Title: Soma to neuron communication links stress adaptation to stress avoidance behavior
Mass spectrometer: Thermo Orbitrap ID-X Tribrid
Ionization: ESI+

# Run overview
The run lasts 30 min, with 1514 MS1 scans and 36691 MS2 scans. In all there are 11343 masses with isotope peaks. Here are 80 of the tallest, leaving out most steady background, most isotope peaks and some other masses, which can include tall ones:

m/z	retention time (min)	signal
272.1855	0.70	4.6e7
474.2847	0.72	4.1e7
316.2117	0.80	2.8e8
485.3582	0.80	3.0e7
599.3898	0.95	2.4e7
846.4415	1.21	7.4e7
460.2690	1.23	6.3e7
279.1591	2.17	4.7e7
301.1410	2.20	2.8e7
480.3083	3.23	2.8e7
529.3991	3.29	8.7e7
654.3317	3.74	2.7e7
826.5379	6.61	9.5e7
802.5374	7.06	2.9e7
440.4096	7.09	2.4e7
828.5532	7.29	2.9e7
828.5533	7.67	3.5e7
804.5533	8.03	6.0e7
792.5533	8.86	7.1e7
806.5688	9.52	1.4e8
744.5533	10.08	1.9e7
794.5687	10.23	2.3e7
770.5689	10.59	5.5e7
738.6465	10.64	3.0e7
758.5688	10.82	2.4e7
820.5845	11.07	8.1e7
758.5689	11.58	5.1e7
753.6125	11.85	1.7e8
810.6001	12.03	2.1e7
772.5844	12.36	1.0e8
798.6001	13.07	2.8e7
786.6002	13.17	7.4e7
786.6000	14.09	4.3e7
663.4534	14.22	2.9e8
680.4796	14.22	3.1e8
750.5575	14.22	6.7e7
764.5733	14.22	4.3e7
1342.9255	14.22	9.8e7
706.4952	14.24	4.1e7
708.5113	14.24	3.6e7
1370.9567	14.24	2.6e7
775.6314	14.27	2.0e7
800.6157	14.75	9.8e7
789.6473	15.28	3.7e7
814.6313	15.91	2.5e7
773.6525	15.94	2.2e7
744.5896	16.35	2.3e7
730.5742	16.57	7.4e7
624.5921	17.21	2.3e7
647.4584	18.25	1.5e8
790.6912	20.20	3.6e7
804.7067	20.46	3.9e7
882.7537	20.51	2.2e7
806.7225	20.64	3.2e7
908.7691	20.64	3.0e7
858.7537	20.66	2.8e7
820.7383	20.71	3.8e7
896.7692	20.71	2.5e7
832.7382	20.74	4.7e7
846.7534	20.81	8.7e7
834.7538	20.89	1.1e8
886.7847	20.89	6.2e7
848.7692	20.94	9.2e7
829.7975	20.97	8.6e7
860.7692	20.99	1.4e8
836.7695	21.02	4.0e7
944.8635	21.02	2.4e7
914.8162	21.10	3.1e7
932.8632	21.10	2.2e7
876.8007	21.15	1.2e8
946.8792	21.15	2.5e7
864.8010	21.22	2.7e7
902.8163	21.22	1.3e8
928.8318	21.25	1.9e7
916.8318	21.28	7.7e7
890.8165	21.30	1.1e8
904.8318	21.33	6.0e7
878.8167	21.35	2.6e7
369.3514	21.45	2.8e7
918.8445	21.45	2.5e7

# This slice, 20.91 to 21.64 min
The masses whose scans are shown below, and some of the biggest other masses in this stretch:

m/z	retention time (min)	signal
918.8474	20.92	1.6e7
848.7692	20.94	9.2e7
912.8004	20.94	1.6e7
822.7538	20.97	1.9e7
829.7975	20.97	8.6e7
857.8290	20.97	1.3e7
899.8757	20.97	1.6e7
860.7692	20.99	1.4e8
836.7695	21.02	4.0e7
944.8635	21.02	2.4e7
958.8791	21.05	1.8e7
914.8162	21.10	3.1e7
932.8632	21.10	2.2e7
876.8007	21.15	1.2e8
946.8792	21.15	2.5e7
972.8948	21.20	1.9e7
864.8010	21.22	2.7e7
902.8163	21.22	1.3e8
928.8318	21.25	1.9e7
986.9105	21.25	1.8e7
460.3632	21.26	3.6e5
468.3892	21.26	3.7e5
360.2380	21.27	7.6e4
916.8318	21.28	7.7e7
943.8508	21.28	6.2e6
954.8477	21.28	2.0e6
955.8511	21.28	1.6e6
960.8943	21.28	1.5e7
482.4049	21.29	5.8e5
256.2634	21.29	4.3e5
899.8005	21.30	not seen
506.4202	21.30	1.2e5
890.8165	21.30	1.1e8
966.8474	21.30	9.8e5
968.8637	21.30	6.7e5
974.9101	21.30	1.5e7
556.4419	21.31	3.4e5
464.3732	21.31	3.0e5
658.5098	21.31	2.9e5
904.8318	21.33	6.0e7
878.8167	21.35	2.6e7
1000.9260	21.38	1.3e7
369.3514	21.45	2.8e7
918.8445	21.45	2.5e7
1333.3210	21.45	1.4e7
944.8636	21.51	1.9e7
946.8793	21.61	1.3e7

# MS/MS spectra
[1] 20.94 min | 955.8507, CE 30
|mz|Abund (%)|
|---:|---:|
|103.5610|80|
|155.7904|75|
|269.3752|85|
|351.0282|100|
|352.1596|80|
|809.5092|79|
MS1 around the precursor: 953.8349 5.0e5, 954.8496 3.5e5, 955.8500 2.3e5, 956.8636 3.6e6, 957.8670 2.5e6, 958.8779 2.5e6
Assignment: Tentative composition C61H112NO6+. The selected precursor is its M+1 isotope peak.

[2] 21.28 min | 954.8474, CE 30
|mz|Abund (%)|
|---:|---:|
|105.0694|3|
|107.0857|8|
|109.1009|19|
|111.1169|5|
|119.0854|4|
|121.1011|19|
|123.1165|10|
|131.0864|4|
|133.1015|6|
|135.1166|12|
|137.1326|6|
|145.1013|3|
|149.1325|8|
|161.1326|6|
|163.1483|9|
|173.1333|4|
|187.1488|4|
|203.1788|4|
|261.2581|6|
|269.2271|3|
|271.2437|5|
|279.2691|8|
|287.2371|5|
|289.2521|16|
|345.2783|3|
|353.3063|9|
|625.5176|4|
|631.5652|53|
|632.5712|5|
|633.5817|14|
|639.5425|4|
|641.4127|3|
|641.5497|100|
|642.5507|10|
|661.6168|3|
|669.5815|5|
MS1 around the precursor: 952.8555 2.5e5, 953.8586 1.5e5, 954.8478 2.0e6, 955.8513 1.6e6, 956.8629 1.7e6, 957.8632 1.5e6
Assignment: Level 3: TG 58:5 | C61H108O6 | [M+NH4]+. Sum composition; the individual chains are not resolved.

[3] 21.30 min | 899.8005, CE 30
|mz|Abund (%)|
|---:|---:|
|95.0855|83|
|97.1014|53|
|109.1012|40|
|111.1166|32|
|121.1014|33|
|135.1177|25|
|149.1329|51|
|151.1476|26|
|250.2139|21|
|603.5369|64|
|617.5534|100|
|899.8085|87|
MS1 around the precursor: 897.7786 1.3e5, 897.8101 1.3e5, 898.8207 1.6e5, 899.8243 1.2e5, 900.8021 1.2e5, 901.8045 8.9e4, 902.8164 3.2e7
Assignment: Low-mass fragments fit 121.1014 C9H13+, 111.1166 C8H15+, 109.1012 C8H13+, 97.1014 C7H13+, 95.0855 C7H11+.

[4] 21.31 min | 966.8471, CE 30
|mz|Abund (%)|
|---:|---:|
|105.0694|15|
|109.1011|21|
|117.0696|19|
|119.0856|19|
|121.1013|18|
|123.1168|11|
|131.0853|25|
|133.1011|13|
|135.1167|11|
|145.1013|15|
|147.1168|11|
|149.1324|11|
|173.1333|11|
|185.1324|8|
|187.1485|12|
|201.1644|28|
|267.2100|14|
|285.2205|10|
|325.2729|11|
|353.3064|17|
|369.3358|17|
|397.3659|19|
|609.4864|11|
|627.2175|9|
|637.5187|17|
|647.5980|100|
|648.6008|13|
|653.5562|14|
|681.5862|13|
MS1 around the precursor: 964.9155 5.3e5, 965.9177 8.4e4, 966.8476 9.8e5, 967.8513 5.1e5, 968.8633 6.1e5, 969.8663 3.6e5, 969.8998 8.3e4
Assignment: Ion formula C62H112NO6+; adduct and structure open. (p = 1.00)

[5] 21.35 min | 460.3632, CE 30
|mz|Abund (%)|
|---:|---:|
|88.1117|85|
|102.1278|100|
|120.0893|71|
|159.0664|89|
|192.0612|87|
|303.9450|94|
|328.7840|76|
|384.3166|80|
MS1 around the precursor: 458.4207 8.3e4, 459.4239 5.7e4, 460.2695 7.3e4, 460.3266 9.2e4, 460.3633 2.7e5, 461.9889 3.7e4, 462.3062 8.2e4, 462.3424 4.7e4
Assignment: Ion formula C25H50NO6+; adduct and structure open. This scan alone may not settle the call.

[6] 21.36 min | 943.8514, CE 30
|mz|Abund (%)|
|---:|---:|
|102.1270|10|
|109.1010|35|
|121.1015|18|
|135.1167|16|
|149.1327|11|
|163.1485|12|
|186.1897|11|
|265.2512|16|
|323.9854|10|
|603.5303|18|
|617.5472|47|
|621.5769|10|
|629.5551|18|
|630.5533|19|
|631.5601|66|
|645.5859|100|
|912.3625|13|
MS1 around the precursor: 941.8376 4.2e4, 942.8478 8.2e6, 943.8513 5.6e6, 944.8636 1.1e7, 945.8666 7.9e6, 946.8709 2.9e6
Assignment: Tentative composition C60H112NO6+. The selected precursor is its M+1 isotope peak.

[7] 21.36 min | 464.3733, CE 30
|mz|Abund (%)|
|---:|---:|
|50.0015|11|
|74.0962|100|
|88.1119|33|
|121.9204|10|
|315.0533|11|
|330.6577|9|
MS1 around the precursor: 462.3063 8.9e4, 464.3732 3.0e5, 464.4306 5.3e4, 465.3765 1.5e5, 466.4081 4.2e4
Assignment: Tentative composition C28H50NO4+. (p = 0.81)

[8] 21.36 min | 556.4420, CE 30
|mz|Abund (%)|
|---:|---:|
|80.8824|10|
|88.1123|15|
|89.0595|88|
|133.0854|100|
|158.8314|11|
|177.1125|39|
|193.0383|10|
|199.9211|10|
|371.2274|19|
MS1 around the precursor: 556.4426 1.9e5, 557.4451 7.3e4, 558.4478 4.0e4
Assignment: Likely Octaethylene glycol monododecyl ether, CCCCCCCCCCCCOCCOCCOCCOCCOCCOCCOCCOCCO or a close isomer (C28H58O9, [M+NH4]+). (p = 0.74) Likely class: Organooxygen compounds.

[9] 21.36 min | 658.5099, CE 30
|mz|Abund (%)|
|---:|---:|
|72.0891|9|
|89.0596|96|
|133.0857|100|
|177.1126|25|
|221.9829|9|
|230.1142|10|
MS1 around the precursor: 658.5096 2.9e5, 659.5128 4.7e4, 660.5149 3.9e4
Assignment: Ion C33H72NO11+, likely [M+NH4]+ of C33H68O11; structure open. (p = 0.77). Likely class: Organooxygen compounds.
Candidates for C33H68O11 [M+NH4]+, with the chance of each: C13-Alcohol-10-ethoxylate, CCCCCCCCCCCCCOCCOCCOCCOCCOCCOCCOCCOCCOCCOCCO (0.23); CCCCCCCCCCCC(C)OCCOCCOCCOCCOCCOCCOCCOCCOCCOCCO (0.20); CC(C)CCCCCCCCCCOCCOCCOCCOCCOCCOCCOCCOCCOCCOCCO (0.05); other (0.52)

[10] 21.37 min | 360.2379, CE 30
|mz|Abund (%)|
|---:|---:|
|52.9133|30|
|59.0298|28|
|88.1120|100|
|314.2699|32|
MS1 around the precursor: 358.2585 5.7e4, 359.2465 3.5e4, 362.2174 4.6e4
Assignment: Tentative composition C18H34NO6+. This scan alone may not settle the call. (p = 0.73)

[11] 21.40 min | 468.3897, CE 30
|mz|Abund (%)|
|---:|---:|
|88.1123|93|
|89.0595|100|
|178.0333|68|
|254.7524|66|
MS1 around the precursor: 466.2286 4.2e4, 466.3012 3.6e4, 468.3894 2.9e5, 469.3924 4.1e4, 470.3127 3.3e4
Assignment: Tentative composition C24H54NO7+. This scan alone may not settle the call. (p = 0.85)

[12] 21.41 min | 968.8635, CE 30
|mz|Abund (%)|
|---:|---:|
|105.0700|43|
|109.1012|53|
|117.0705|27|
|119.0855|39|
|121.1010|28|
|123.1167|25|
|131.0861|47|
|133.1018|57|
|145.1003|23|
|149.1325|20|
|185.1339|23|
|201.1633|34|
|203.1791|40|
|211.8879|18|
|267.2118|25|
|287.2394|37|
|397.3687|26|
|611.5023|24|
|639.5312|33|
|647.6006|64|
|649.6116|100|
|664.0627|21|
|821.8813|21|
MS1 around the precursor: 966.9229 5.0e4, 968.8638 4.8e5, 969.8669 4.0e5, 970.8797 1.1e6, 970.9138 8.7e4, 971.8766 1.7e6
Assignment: Ion formula C62H114NO6+; adduct and structure open. (p = 0.99) Likely class: Glycerolipids.

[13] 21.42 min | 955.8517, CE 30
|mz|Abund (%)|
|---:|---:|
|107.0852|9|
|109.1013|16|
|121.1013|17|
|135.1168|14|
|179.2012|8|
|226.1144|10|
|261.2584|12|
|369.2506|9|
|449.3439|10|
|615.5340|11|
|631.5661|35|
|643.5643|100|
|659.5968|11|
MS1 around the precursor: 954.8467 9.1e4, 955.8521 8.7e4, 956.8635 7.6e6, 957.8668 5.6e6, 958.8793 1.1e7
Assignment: Tentative composition C61H112NO6+.

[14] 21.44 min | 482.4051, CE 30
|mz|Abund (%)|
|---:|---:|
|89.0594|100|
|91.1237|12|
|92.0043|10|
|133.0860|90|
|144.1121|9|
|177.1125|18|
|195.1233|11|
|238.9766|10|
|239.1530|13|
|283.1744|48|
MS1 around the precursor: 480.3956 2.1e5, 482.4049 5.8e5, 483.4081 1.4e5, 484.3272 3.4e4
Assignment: Ion C25H56NO7+, likely [M+NH4]+ of C25H52O7; structure open. (p = 0.88). Likely class: Organooxygen compounds.
Candidates for C25H52O7 [M+NH4]+, with the chance of each: CCCCCCCCCCCCCOCCOCCOCCOCCOCCOCCO (0.27); CCCCCCCCCCCC(C)OCCOCCOCCOCCOCCOCCO (in silico) (0.08); other (0.65)

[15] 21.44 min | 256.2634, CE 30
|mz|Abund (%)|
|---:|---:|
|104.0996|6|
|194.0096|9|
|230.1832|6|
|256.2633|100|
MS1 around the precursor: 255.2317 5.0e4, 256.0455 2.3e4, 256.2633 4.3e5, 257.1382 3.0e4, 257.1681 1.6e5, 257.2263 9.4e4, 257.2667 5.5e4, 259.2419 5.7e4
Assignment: Tentative composition C16H34NO+. Possibly formed in the source.

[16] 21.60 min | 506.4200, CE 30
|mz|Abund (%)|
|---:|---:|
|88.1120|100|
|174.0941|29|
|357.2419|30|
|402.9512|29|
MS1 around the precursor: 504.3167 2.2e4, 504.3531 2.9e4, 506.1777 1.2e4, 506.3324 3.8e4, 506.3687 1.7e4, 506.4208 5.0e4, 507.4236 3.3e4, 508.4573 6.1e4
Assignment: Tentative composition C31H56NO4+. This scan alone may not settle the call. (p = 0.77) The spectrum may be mixed.

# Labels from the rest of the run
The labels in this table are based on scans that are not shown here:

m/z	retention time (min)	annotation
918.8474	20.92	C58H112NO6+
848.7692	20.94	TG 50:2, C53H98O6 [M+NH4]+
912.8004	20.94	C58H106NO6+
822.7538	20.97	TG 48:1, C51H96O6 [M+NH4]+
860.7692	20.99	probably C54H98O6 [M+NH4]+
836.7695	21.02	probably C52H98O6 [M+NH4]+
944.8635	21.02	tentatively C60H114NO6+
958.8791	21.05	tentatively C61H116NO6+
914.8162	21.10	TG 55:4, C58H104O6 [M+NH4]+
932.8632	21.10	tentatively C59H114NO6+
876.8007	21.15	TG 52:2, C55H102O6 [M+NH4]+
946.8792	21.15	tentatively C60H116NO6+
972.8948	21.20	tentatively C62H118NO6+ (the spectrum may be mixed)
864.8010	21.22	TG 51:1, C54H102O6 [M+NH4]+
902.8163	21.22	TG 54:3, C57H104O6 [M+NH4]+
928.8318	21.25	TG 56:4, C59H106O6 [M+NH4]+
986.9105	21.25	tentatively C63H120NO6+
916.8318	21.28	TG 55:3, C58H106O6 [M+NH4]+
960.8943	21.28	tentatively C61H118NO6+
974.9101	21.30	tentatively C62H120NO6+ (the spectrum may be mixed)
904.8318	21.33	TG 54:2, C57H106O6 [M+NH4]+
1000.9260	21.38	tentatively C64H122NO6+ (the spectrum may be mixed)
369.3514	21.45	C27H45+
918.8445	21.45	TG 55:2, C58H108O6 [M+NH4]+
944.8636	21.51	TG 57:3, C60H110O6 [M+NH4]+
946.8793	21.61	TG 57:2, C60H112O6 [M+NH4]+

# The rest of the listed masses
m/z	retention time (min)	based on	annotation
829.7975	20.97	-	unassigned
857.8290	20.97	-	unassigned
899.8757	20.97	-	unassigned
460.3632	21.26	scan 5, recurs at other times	probably C25H50NO6+ (perhaps background, or a peak's tail)
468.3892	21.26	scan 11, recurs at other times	tentatively C24H54NO7+ (perhaps background, or a peak's tail)
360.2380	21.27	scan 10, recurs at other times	tentatively C18H34NO6+ (perhaps background, or a peak's tail)
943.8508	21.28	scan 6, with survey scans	probably an isotope peak of 942.8479
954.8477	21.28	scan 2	TG 58:5, C61H108O6 [M+NH4]+
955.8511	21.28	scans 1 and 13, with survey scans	probably an isotope peak of 954.8477
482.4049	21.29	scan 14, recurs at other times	probably C25H52O7 [M+NH4]+ (perhaps background, or a peak's tail)
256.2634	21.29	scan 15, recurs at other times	tentatively C16H34NO+ (perhaps background, or a peak's tail)
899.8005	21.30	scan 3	unassigned
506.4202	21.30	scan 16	tentatively C31H56NO4+ (the spectrum may be mixed)
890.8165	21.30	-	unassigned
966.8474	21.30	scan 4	C62H112NO6+
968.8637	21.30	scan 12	C62H114NO6+
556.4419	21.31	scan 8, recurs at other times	likely Octaethylene glycol monododecyl ether or an isomer, C28H58O9 [M+NH4]+, usually a lab contaminant (perhaps background, or a peak's tail)
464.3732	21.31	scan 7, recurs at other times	tentatively C28H50NO4+ (perhaps background, or a peak's tail)
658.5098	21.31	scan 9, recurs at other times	probably C33H68O11 [M+NH4]+ (perhaps background, or a peak's tail)
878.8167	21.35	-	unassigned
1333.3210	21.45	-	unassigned